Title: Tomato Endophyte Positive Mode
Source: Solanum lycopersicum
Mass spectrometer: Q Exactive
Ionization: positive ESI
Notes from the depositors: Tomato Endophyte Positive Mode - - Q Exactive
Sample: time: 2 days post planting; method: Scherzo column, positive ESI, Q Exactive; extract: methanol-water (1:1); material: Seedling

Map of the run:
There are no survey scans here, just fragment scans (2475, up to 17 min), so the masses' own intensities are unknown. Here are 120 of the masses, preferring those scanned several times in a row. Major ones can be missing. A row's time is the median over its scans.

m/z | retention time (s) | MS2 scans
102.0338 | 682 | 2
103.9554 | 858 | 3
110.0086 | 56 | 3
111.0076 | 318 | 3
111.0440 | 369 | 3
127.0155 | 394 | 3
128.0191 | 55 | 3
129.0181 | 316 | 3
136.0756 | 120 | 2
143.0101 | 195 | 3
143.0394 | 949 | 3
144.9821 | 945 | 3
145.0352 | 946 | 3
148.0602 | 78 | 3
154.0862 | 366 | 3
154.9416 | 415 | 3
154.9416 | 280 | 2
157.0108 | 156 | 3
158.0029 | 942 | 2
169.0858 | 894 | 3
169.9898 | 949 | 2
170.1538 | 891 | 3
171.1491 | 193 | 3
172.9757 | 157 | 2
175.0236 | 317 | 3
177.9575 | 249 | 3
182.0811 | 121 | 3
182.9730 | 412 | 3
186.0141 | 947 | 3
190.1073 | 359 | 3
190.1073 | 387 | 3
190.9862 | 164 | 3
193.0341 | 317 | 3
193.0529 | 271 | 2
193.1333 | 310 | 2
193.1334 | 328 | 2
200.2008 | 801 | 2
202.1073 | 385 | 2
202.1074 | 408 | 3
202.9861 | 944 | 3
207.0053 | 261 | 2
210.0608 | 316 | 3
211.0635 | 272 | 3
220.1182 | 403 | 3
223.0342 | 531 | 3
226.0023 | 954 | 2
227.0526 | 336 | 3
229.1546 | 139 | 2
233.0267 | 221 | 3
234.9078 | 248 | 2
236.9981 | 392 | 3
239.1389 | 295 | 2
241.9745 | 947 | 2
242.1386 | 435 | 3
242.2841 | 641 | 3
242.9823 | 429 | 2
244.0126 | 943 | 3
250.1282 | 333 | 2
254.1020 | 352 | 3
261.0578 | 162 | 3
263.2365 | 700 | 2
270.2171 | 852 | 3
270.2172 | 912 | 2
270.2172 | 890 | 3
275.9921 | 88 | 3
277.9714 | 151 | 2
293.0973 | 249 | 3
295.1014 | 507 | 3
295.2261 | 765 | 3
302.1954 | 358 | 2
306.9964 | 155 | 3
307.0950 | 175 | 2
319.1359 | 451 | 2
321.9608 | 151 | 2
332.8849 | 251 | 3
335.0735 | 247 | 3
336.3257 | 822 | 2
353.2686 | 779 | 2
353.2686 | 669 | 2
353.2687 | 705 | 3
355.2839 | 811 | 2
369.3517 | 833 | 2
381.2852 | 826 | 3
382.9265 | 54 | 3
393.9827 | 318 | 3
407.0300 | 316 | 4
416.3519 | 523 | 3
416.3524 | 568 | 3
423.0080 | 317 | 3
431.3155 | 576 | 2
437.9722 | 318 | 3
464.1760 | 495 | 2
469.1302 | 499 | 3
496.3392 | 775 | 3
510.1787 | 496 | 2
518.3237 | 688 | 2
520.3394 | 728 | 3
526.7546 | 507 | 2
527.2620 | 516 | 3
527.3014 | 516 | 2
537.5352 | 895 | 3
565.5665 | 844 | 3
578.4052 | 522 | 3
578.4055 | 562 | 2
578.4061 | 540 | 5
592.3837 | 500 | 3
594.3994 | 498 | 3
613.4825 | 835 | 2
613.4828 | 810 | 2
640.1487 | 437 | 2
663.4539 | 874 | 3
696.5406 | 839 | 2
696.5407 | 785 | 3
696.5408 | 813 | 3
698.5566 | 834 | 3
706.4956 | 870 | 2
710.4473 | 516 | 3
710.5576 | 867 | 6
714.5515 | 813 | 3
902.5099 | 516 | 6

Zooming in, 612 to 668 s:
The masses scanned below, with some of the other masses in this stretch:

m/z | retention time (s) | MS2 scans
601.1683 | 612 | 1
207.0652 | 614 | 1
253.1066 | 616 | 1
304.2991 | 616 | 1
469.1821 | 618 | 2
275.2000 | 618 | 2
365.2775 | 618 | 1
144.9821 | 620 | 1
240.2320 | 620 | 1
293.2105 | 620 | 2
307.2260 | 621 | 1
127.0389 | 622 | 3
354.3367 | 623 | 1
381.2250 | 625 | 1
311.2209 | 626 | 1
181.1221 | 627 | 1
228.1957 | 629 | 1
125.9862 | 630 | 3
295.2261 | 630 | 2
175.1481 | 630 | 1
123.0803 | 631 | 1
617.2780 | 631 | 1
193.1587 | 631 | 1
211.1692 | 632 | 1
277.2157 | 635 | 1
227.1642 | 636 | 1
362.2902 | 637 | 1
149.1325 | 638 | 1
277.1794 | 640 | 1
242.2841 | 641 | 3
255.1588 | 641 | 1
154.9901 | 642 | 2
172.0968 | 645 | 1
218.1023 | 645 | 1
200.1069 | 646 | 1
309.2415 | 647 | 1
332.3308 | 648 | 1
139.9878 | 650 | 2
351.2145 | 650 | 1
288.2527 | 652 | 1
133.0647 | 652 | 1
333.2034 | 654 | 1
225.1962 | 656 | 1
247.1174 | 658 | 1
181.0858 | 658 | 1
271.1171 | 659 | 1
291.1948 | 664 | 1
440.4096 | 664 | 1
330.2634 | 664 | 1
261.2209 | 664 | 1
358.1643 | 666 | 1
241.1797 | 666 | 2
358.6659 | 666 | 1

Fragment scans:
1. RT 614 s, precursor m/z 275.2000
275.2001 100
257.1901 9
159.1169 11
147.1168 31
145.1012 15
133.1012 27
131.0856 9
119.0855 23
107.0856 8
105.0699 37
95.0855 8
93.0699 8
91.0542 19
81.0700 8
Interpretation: Composition C18H27O2+; not identified further. Estimated probability 1.00. Class: Fatty Acyls.
Assigned peaks:
81.0700: C6H9+ (C12H18O2 lost)
91.0542: C7H7+ (C11H20O2 lost)
93.0699: C7H9+ (C11H18O2 lost)
95.0855: C7H11+ (C11H16O2 lost)
105.0699: C8H9+ (C10H18O2 lost)
107.0856: C8H11+ (C10H16O2 lost)
119.0855: C9H11+ (C9H16O2 lost)
131.0856: C10H11+ (C8H16O2 lost)
133.1012: C10H13+ (C8H14O2 lost)
145.1012: C11H13+ (C7H14O2 lost)
147.1168: C11H15+ (C7H12O2 lost)
159.1169: C12H15+ (C6H12O2 lost)
257.1901: C18H25O+ (H2O lost)
275.2001: C18H27O2+ precursor

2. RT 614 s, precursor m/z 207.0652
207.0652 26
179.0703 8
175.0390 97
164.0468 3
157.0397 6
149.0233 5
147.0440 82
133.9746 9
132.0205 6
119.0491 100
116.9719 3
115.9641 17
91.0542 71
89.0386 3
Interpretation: Composition C11H11O4+; not identified further. Estimated probability 1.00.
Assigned peaks:
91.0542: C7H7+ (C4H4O4 lost)
119.0491: C8H7O+ (C3H4O3 lost)
147.0440: C9H7O2+ (C2H4O2 lost)
149.0233: C8H5O3+ (C3H6O lost)
175.0390: C10H7O3+ (CH4O lost)
179.0703: C10H11O3+ (CO lost)
207.0652: C11H11O4+ precursor

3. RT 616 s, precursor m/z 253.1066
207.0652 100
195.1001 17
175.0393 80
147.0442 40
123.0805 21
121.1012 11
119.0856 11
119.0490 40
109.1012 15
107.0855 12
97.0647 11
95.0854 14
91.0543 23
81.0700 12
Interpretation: [M+H]+ of C13H16O5; best candidate, uncertain: ethyl (E)-3-(4-hydroxy-3,5-dimethoxyphenyl)prop-2-enoate, CCOC(=O)C=Cc1cc(OC)c(O)c(OC)c1. Estimated probability 0.60. Class: Cinnamic acids and derivatives.
Assigned peaks:
81.0700: C6H9+ (C7H8O5 lost)
91.0543: C7H7+ (C6H10O5 lost)
95.0854: C7H11+ (C6H6O5 lost)
97.0647: C6H9O+ (C7H8O4 lost)
107.0855: C8H11+ (C5H6O5 lost)
109.1012: C8H13+ (C5H4O5 lost)
119.0490: C8H7O+ (C5H10O4 lost)
119.0856: C9H11+ (C4H6O5 lost)
121.1012: C9H13+ (C4H4O5 lost)
123.0805: C8H11O+ (C5H6O4 lost)
147.0442: C9H7O2+ (C4H10O3 lost)
175.0393: C10H7O3+
207.0652: C11H11O4+ (C2H6O lost)
Structure candidates for C13H16O5 [M+H]+, most likely first:
ethyl (E)-3-(4-hydroxy-3,5-dimethoxyphenyl)prop-2-enoate, CCOC(=O)C=Cc1cc(OC)c(O)c(OC)c1, p=0.60
none of these, p=0.40

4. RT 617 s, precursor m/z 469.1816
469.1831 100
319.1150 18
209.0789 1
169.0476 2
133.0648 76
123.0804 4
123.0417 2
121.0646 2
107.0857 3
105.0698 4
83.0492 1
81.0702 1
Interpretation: Best ion formula, uncertain: C24H30NaO8+. Estimated probability 0.54.
Assigned peaks:
105.0698: C8H9+
107.0857: C8H11+
123.0804: C8H11O+
133.0648: C9H9O+
319.1150: C15H20NaO6+ (C9H10O2 lost)
469.1831: C24H30NaO8+ precursor

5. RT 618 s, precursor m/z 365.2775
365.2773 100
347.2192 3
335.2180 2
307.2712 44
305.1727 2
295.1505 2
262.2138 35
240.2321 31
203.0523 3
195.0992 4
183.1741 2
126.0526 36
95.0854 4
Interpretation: [M+Na]+ of C19H38N2O3: Lauramidopropyl betaine, CCCCCCCCCCCC(=O)NCCC[N+](C)(C)CC(=O)[O-], or an isomer much like it. Estimated probability 0.93. Class: Carboxylic acids and derivatives.
Assigned peaks:
95.0854: C7H11+
126.0526: C4H9NNaO2+
183.1741: C12H23O+ (C7H15N2NaO2 lost)
195.0992: C9H16NaO3+ (C10H22N2 lost)
240.2321: C15H30NO+ (C4H8NNaO2 lost)
262.2138: C15H29NNaO+ (C4H9NO2 lost)
307.2712: C17H36N2NaO+ (C2H2O2 lost)
365.2773: C19H38N2NaO3+ precursor

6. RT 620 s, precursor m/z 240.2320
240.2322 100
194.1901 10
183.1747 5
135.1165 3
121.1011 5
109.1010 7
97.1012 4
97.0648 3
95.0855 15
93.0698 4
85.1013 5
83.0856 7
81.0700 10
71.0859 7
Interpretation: Composition C15H30NO+; not identified further. Estimated probability 0.99.
Assigned peaks:
71.0859: C5H11+ (C10H19NO lost)
81.0700: C6H9+ (C9H21NO lost)
83.0856: C6H11+ (C9H19NO lost)
85.1013: C6H13+ (C9H17NO lost)
93.0698: C7H9+
95.0855: C7H11+ (C8H19NO lost)
97.0648: C6H9O+ (C9H21N lost)
97.1012: C7H13+ (C8H17NO lost)
109.1010: C8H13+ (C7H17NO lost)
121.1011: C9H13+
183.1747: C12H23O+ (C3H7N lost)
194.1901: C13H24N+ (C2H6O lost)
240.2322: C15H30NO+ precursor

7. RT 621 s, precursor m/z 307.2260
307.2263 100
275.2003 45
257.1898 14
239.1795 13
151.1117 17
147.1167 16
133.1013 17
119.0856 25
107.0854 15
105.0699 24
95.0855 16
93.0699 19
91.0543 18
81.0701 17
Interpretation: Composition C19H31O3+; not identified further. Estimated probability 1.00.
Assigned peaks:
81.0701: C6H9+
91.0543: C7H7+
93.0699: C7H9+
95.0855: C7H11+
105.0699: C8H9+
107.0854: C8H11+
119.0856: C9H11+ (C10H20O3 lost)
133.1013: C10H13+ (C9H18O3 lost)
147.1167: C11H15+ (C8H16O3 lost)
151.1117: C10H15O+ (C9H16O2 lost)
239.1795: C18H23+
257.1898: C18H25O+
275.2003: C18H27O2+ (CH4O lost)
307.2263: C19H31O3+ precursor

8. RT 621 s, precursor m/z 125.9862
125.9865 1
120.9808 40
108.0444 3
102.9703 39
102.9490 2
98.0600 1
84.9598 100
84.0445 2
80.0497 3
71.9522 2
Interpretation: Probably not a sample metabolite as such: calcium adduct ion, CaC3H4NO2+. Estimated probability 0.65.

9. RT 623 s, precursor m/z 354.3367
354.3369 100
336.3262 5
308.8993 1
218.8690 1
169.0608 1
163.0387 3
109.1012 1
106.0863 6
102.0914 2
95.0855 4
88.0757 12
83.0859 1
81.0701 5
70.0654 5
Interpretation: Composition C22H44NO2+; not identified further. Estimated probability 1.00.
Assigned peaks:
70.0654: C4H8N+
81.0701: C6H9+
83.0859: C6H11+
88.0757: C4H10NO+
95.0855: C7H11+
102.0914: C5H12NO+
106.0863: C4H12NO2+
109.1012: C8H13+
336.3262: C22H42NO+ (H2O lost)
354.3369: C22H44NO2+ precursor
Structure candidates for C22H43NO2 [M+H]+, most likely first:
CCCCCC=CCC=CCCCCCCCCN(CCO)CCO, p=0.24
none of these, p=0.76

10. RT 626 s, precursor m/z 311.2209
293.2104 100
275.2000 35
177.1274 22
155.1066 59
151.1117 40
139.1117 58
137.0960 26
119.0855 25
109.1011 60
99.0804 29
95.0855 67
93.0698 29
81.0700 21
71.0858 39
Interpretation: Composition C18H31O4+; not identified further. Estimated probability 1.00.
Assigned peaks:
71.0858: C5H11+
81.0700: C6H9+
93.0698: C7H9+
95.0855: C7H11+
99.0804: C6H11O+
109.1011: C8H13+
119.0855: C9H11+ (C9H20O4 lost)
137.0960: C9H13O+ (C9H18O3 lost)
139.1117: C9H15O+ (C9H16O3 lost)
151.1117: C10H15O+ (C8H16O3 lost)
155.1066: C9H15O2+ (C9H16O2 lost)
177.1274: C12H17O+ (C6H14O3 lost)
275.2000: C18H27O2+ (2 H2O lost)
293.2104: C18H29O3+ (H2O lost)

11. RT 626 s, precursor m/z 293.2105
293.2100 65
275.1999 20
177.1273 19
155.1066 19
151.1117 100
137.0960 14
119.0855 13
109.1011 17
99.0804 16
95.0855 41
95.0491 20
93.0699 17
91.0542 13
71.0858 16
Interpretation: Level 3: related to the [M+H-2H2O]+ ion of 8-hydroxy-8-(3-octyloxiran-2-yl)octanoic acid, CCCCCCCCC1OC1C(O)CCCCCCC(=O)O, with +O -H2 (+13.9793 Da). Ion formula C18H29O3+. The link is tentative.
Assigned peaks:
71.0858: C5H11+
91.0542: C7H7+
93.0699: C7H9+
95.0491: C6H7O+ (C12H22O2 lost)
95.0855: C7H11+ (C11H18O3 lost)
99.0804: C6H11O+ (C12H18O2 lost)
109.1011: C8H13+ (C10H16O3 lost)
119.0855: C9H11+ (C9H18O3 lost)
137.0960: C9H13O+ (C9H16O2 lost)
151.1117: C10H15O+ (C8H14O2 lost)
155.1066: C9H15O2+ (C9H14O lost)
177.1273: C12H17O+ (C6H12O2 lost)
275.1999: C18H27O2+ (H2O lost)
293.2100: C18H29O3+ precursor

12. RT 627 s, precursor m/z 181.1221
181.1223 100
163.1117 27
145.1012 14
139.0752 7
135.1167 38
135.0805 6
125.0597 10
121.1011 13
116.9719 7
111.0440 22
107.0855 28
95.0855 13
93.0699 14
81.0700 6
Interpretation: Likely formula C11H16O2 ([M+H]+, ion C11H17O2+). Estimated probability 0.84.
Assigned peaks:
81.0700: C6H9+ (C5H8O2 lost)
93.0699: C7H9+ (C4H8O2 lost)
95.0855: C7H11+ (C4H6O2 lost)
107.0855: C8H11+ (C3H6O2 lost)
111.0440: C6H7O2+ (C5H10 lost)
121.1011: C9H13+ (C2H4O2 lost)
125.0597: C7H9O2+ (C4H8 lost)
135.0805: C9H11O+ (C2H6O lost)
135.1167: C10H15+ (CH2O2 lost)
139.0752: C8H11O2+ (C3H6 lost)
145.1012: C11H13+ (2 H2O lost)
163.1117: C11H15O+ (H2O lost)
181.1223: C11H17O2+ precursor

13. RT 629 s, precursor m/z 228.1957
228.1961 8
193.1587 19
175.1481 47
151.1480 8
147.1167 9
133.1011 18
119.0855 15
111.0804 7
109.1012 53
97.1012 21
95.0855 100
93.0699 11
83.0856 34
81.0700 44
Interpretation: Composition C13H26NO2+; not identified further. Estimated probability 1.00.
Assigned peaks:
81.0700: C6H9+ (C7H17NO2 lost)
83.0856: C6H11+ (C7H15NO2 lost)
93.0699: C7H9+
95.0855: C7H11+ (C6H15NO2 lost)
97.1012: C7H13+ (C6H13NO2 lost)
109.1012: C8H13+ (C5H13NO2 lost)
111.0804: C7H11O+ (C6H15NO lost)
119.0855: C9H11+
133.1011: C10H13+
147.1167: C11H15+
151.1480: C11H19+ (C2H7NO2 lost)
175.1481: C13H19+ (2 H2O + NH3 lost)
193.1587: C13H21O+ (H2O + NH3 lost)
228.1961: C13H26NO2+ precursor

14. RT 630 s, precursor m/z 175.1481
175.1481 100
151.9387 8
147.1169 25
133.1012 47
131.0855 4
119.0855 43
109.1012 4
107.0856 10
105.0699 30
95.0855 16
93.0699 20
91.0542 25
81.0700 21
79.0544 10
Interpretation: Composition C13H19+; not identified further. May be an in-source fragment. Estimated probability 1.00.
Assigned peaks:
79.0544: C6H7+ (C7H12 lost)
81.0700: C6H9+ (C7H10 lost)
91.0542: C7H7+ (C6H12 lost)
93.0699: C7H9+ (C6H10 lost)
95.0855: C7H11+ (C6H8 lost)
105.0699: C8H9+ (C5H10 lost)
107.0856: C8H11+ (C5H8 lost)
109.1012: C8H13+ (C5H6 lost)
119.0855: C9H11+ (C4H8 lost)
131.0855: C10H11+ (C3H8 lost)
133.1012: C10H13+ (C3H6 lost)
147.1169: C11H15+ (C2H4 lost)
175.1481: C13H19+ precursor

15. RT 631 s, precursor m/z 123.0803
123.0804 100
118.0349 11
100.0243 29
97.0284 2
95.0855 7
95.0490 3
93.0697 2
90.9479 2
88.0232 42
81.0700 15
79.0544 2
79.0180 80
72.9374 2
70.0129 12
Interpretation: Likely formula C8H10O ([M+H]+, ion C8H11O+). Estimated probability 0.98.
Assigned peaks:
79.0180: C5H3O+ (C3H8 lost)
81.0700: C6H9+ (C2H2O lost)
95.0855: C7H11+ (CO lost)
123.0804: C8H11O+ precursor
Structure candidates for C8H10O [M+H]+, most likely first:
4-Ethylphenol, CCc1ccc(O)cc1, p=0.13
1-Phenylethanol, CC(O)c1ccccc1, p=0.05
2-Methylbenzyl alcohol, Cc1ccccc1CO, p=0.04
2,6-Xylenol, Cc1cccc(C)c1O, p=0.03
none of these, p=0.75

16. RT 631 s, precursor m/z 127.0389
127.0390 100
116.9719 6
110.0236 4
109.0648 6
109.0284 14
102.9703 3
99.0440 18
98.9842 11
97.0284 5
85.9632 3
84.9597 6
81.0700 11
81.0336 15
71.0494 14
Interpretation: Composition C6H7O3+; not identified further. This scan alone may not settle the call. Estimated probability 0.98.
Assigned peaks:
71.0494: C4H7O+ (C2O2 lost)
81.0336: C5H5O+ (CH2O2 lost)
97.0284: C5H5O2+ (CH2O lost)
99.0440: C5H7O2+ (CO lost)
109.0284: C6H5O2+ (H2O lost)
127.0390: C6H7O3+ precursor

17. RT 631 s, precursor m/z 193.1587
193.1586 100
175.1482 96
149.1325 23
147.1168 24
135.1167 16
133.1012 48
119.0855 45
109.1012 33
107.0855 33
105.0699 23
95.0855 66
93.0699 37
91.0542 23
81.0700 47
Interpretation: Level 3: related to the [M+H-2H2O]+ ion of 12-Hydroxy lauric acid, O=C(O)CCCCCCCCCCCO, with +C (+12.0000 Da). Ion formula C13H21O+. The formula is firmer than the structure.
Assigned peaks:
81.0700: C6H9+ (C7H12O lost)
91.0542: C7H7+ (C6H14O lost)
93.0699: C7H9+ (C6H12O lost)
95.0855: C7H11+ (C6H10O lost)
105.0699: C8H9+ (C5H12O lost)
107.0855: C8H11+ (C5H10O lost)
109.1012: C8H13+ (C5H8O lost)
119.0855: C9H11+ (C4H10O lost)
133.1012: C10H13+ (C3H8O lost)
135.1167: C10H15+ (C3H6O lost)
147.1168: C11H15+ (C2H6O lost)
149.1325: C11H17+ (C2H4O lost)
175.1482: C13H19+ (H2O lost)
193.1586: C13H21O+ precursor

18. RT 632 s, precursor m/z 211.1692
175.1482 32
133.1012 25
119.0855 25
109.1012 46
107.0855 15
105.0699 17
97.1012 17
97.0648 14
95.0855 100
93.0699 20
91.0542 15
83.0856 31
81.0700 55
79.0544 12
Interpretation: Probably FA 13:1;O, C13H24O3, as [M+H-H2O]+. Estimated probability 0.73.
Assigned peaks:
79.0544: C6H7+ (C7H16O2 lost)
81.0700: C6H9+ (C7H14O2 lost)
83.0856: C6H11+ (C7H12O2 lost)
91.0542: C7H7+
93.0699: C7H9+ (C6H14O2 lost)
95.0855: C7H11+ (C6H12O2 lost)
97.0648: C6H9O+ (C7H14O lost)
97.1012: C7H13+ (C6H10O2 lost)
105.0699: C8H9+
107.0855: C8H11+ (C5H12O2 lost)
109.1012: C8H13+ (C5H10O2 lost)
133.1012: C10H13+
175.1482: C13H19+ (2 H2O lost)

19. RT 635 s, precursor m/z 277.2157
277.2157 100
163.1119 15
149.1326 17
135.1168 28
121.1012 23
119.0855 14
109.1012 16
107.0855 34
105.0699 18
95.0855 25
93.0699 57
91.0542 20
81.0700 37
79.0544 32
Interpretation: Composition C18H29O2+; not identified further. Estimated probability 1.00.
Assigned peaks:
79.0544: C6H7+ (C12H22O2 lost)
81.0700: C6H9+ (C12H20O2 lost)
91.0542: C7H7+ (C11H22O2 lost)
93.0699: C7H9+ (C11H20O2 lost)
95.0855: C7H11+ (C11H18O2 lost)
105.0699: C8H9+ (C10H20O2 lost)
107.0855: C8H11+ (C10H18O2 lost)
109.1012: C8H13+ (C10H16O2 lost)
119.0855: C9H11+ (C9H18O2 lost)
121.1012: C9H13+ (C9H16O2 lost)
135.1168: C10H15+ (C8H14O2 lost)
149.1326: C11H17+ (C7H12O2 lost)
163.1119: C11H15O+ (C7H14O lost)
277.2157: C18H29O2+ precursor

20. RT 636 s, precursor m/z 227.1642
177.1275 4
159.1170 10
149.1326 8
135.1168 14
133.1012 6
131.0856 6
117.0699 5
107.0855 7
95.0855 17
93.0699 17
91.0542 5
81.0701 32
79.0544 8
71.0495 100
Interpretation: Composition C13H23O3+; not identified further. Estimated probability 1.00.
Assigned peaks:
71.0495: C4H7O+ (C9H16O2 lost)
79.0544: C6H7+ (C7H16O3 lost)
81.0701: C6H9+ (C7H14O3 lost)
91.0542: C7H7+
93.0699: C7H9+ (C6H14O3 lost)
95.0855: C7H11+ (C6H12O3 lost)
107.0855: C8H11+ (C5H12O3 lost)
117.0699: C9H9+
131.0856: C10H11+
133.1012: C10H13+
135.1168: C10H15+ (C3H8O3 lost)
149.1326: C11H17+ (C2H6O3 lost)
159.1170: C12H15+
177.1275: C12H17O+

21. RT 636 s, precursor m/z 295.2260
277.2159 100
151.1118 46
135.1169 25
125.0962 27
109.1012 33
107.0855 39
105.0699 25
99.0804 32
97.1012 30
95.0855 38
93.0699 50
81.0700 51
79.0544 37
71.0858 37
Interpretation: Composition C18H31O3+; not identified further. Estimated probability 1.00.
Assigned peaks:
71.0858: C5H11+
79.0544: C6H7+
81.0700: C6H9+
93.0699: C7H9+
95.0855: C7H11+
97.1012: C7H13+ (C11H18O3 lost)
99.0804: C6H11O+ (C12H20O2 lost)
105.0699: C8H9+ (C10H22O3 lost)
107.0855: C8H11+ (C10H20O3 lost)
109.1012: C8H13+ (C10H18O3 lost)
125.0962: C8H13O+ (C10H18O2 lost)
135.1169: C10H15+ (C8H16O3 lost)
151.1118: C10H15O+ (C8H16O2 lost)
277.2159: C18H29O2+ (H2O lost)

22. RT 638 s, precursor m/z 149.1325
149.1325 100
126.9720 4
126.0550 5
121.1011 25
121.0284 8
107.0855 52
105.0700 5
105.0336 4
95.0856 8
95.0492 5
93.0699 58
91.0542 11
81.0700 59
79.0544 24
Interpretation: Composition C11H17+; not identified further. Estimated probability 1.00.
Assigned peaks:
79.0544: C6H7+ (C5H10 lost)
81.0700: C6H9+ (C5H8 lost)
91.0542: C7H7+ (C4H10 lost)
93.0699: C7H9+ (C4H8 lost)
95.0856: C7H11+ (C4H6 lost)
105.0700: C8H9+ (C3H8 lost)
107.0855: C8H11+ (C3H6 lost)
121.1011: C9H13+ (C2H4 lost)
149.1325: C11H17+ precursor

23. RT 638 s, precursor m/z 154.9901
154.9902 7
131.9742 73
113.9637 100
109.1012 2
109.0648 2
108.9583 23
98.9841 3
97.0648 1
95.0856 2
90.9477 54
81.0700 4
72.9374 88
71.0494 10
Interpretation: Reads as inorganic or metal-containing ion. Estimated probability 0.80.

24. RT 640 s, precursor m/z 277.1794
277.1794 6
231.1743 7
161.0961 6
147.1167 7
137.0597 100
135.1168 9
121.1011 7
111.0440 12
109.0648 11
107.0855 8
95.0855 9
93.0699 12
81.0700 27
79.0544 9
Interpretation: Composition C17H25O3+; not identified further. Estimated probability 1.00.
Assigned peaks:
79.0544: C6H7+ (C11H18O3 lost)
81.0700: C6H9+ (C11H16O3 lost)
93.0699: C7H9+ (C10H16O3 lost)
95.0855: C7H11+ (C10H14O3 lost)
107.0855: C8H11+ (C9H14O3 lost)
109.0648: C7H9O+ (C10H16O2 lost)
111.0440: C6H7O2+ (C11H18O lost)
121.1011: C9H13+ (C8H12O3 lost)
135.1168: C10H15+ (C7H10O3 lost)
137.0597: C8H9O2+ (C9H16O lost)
147.1167: C11H15+ (C6H10O3 lost)
161.0961: C11H13O+ (C6H12O2 lost)
231.1743: C16H23O+ (CH2O2 lost)
277.1794: C17H25O3+ precursor

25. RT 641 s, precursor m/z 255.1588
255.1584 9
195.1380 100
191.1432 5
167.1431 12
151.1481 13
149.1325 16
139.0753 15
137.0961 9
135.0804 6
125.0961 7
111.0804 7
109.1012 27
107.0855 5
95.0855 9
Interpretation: Composition C14H23O4+; not identified further. Estimated probability 0.99.
Assigned peaks:
95.0855: C7H11+ (C7H12O4 lost)
107.0855: C8H11+ (C6H12O4 lost)
109.1012: C8H13+ (C6H10O4 lost)
111.0804: C7H11O+ (C7H12O3 lost)
125.0961: C8H13O+ (C6H10O3 lost)
135.0804: C9H11O+ (C5H12O3 lost)
137.0961: C9H13O+ (C5H10O3 lost)
139.0753: C8H11O2+ (C6H12O2 lost)
149.1325: C11H17+ (C3H6O4 lost)
151.1481: C11H19+ (C3H4O4 lost)
167.1431: C11H19O+ (C3H4O3 lost)
191.1432: C13H19O+ (CH2O2 + H2O lost)
195.1380: C12H19O2+ (C2H4O2 lost)
255.1584: C14H23O4+ precursor

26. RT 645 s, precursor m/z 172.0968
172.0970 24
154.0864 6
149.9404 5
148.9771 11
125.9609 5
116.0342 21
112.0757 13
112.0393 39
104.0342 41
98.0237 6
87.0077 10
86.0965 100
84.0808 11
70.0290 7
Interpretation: Composition C8H14NO3+; not identified further. May be an in-source fragment. Estimated probability 1.00.
Assigned peaks:
70.0290: C3H4NO+ (C5H10O2 lost)
84.0808: C5H10N+ (C3H4O3 lost)
86.0965: C5H12N+ (C3H2O3 lost)
87.0077: C3H3O3+ (C5H11N lost)
98.0237: C4H4NO2+ (C4H10O lost)
104.0342: C3H6NO3+ (C5H8 lost)
112.0393: C5H6NO2+ (C3H8O lost)
112.0757: C6H10NO+ (C2H4O2 lost)
116.0342: C4H6NO3+ (C4H8 lost)
154.0864: C8H12NO2+ (H2O lost)
172.0970: C8H14NO3+ precursor

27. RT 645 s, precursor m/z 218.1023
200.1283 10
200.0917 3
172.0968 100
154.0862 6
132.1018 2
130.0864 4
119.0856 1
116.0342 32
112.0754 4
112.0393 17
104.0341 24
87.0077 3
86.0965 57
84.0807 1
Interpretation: Likely formula C9H15NO5 ([M+H]+, ion C9H16NO5+). Estimated probability 1.00. Class: Carboxylic acids and derivatives.
Assigned peaks:
86.0965: C5H12N+ (C4H4O5 lost)
104.0341: C3H6NO3+ (C6H10O2 lost)
112.0393: C5H6NO2+ (C4H10O3 lost)
112.0754: C6H10NO+ (C3H6O4 lost)
116.0342: C4H6NO3+ (C5H10O2 lost)
130.0864: C6H12NO2+ (C3H4O3 lost)
154.0862: C8H12NO2+ (CH2O2 + H2O lost)
172.0968: C8H14NO3+ (CH2O2 lost)
Structure candidates for C9H15NO5 [M+H]+, most likely first:
2-[(2-carboxyacetyl)amino]-4-methylpentanoic acid, CC(C)CC(NC(=O)CC(=O)O)C(=O)O (in silico), p=0.20
none of these, p=0.80

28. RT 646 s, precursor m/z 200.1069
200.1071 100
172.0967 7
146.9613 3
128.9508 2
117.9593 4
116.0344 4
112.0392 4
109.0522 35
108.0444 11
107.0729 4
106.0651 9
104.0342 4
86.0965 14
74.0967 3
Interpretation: Likely formula C13H13NO ([M+H]+, ion C13H14NO+). Estimated probability 0.99. Class: Benzene and substituted derivatives.
Assigned peaks:
106.0651: C7H8N+ (C6H6O lost)
107.0729: C7H9N+•
108.0444: C6H6NO+ (C7H8 lost)
109.0522: C6H7NO+•
200.1071: C13H14NO+ precursor

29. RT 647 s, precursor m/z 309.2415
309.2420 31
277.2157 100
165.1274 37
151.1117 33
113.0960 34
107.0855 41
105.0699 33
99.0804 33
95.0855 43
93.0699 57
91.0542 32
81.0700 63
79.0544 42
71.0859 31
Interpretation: Level 3: related to FA 18:3;O, with +CH2 (+14.0157 Da). Likely C19H32O3, observed as [M+H]+. Probably one more CH2 (methylated form or homolog); the site is not known. Treat the relationship as a lead only.
Assigned peaks:
71.0859: C5H11+
79.0544: C6H7+
81.0700: C6H9+
91.0542: C7H7+
93.0699: C7H9+
95.0855: C7H11+
99.0804: C6H11O+
105.0699: C8H9+
107.0855: C8H11+
113.0960: C7H13O+ (C12H20O2 lost)
151.1117: C10H15O+ (C9H18O2 lost)
165.1274: C11H17O+ (C8H16O2 lost)
277.2157: C18H29O2+ (CH4O lost)
309.2420: C19H33O3+ precursor

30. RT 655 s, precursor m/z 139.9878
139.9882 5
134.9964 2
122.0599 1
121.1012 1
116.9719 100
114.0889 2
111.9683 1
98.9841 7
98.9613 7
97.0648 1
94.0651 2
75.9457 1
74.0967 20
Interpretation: Reads as inorganic or metal-containing ion. Estimated probability 0.80.

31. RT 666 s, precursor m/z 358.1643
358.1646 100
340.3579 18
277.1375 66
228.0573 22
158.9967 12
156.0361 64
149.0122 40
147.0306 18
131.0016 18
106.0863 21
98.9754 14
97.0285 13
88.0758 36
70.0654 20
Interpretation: Fragments with one fitting formula: 106.0863 C4H12NO2+, 97.0285 C5H5O2+, 88.0758 C4H10NO+, 70.0654 C4H8N+. Commonly read as 70.0654 (proline immonium), though other structures fit.

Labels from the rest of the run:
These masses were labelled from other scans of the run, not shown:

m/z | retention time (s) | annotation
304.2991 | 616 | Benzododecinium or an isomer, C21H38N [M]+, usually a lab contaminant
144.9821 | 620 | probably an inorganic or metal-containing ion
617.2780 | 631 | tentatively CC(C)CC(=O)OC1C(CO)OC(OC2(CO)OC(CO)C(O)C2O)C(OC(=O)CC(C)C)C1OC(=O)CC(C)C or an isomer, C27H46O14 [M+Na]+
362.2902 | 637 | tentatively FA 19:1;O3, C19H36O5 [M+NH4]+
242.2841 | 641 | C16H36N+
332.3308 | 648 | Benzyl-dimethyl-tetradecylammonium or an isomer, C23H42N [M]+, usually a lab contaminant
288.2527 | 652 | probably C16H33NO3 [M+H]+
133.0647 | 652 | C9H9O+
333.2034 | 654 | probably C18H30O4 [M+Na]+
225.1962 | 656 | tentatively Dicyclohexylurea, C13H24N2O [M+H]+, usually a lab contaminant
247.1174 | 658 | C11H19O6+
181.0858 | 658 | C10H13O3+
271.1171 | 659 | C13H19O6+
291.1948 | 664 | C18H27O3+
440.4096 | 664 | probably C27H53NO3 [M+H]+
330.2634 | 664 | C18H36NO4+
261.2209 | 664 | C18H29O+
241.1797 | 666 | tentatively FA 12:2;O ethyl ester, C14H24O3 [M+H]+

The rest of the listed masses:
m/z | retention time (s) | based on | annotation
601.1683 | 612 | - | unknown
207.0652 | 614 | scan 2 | C11H11O4+
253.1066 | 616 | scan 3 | tentatively ethyl (E)-3-(4-hydroxy-3,5-dimethoxyphenyl)prop-2-enoate, C13H16O5 [M+H]+
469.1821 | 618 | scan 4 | tentatively C24H30NaO8+
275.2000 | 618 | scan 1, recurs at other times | C18H27O2+ (perhaps background, or a peak's tail)
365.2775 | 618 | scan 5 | Lauramidopropyl betaine or an isomer, C19H38N2O3 [M+Na]+, usually a lab contaminant
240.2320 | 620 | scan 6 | C15H30NO+
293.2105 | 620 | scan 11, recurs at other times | C18H29O3+ (perhaps background, or a peak's tail)
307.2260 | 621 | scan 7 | C19H31O3+
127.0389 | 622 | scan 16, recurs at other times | probably C6H7O3+ (perhaps background, or a peak's tail)
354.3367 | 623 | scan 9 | C22H44NO2+
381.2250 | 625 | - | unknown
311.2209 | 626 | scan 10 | C18H31O4+
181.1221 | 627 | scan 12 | probably C11H16O2 [M+H]+
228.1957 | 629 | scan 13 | C13H26NO2+
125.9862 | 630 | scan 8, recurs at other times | probably a calcium adduct ion (perhaps background, or a peak's tail)
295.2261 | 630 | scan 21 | C18H31O3+
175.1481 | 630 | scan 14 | C13H19+
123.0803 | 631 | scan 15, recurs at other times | probably C8H10O [M+H]+ (perhaps background, or a peak's tail)
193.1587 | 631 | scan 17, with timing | probably [M+H-2H2O]+ of the molecule that gives 211.1692 (likely FA 13:1;O)
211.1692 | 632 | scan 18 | likely FA 13:1;O, C13H24O3 [M+H-H2O]+
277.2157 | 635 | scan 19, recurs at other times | C18H29O2+ (perhaps background, or a peak's tail)
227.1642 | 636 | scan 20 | C13H23O3+
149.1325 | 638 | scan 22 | C11H17+
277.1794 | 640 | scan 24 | C17H25O3+
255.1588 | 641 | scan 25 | C14H23O4+
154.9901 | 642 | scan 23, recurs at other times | probably an inorganic or metal-containing ion (perhaps background, or a peak's tail)
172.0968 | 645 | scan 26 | C8H14NO3+
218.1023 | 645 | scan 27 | probably C9H15NO5 [M+H]+
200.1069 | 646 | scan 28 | probably C13H13NO [M+H]+
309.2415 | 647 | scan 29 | probably C19H32O3 [M+H]+
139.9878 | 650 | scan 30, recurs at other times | probably an inorganic or metal-containing ion (perhaps background, or a peak's tail)
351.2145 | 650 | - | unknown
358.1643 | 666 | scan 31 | unknown
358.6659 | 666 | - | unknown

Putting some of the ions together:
- At 632 s, 2 masses probably come from one molecule, likely FA 13:1;O (C13H24O3): 211.1692 [M+H-H2O]+ and 193.1587 [M+H-2H2O]+.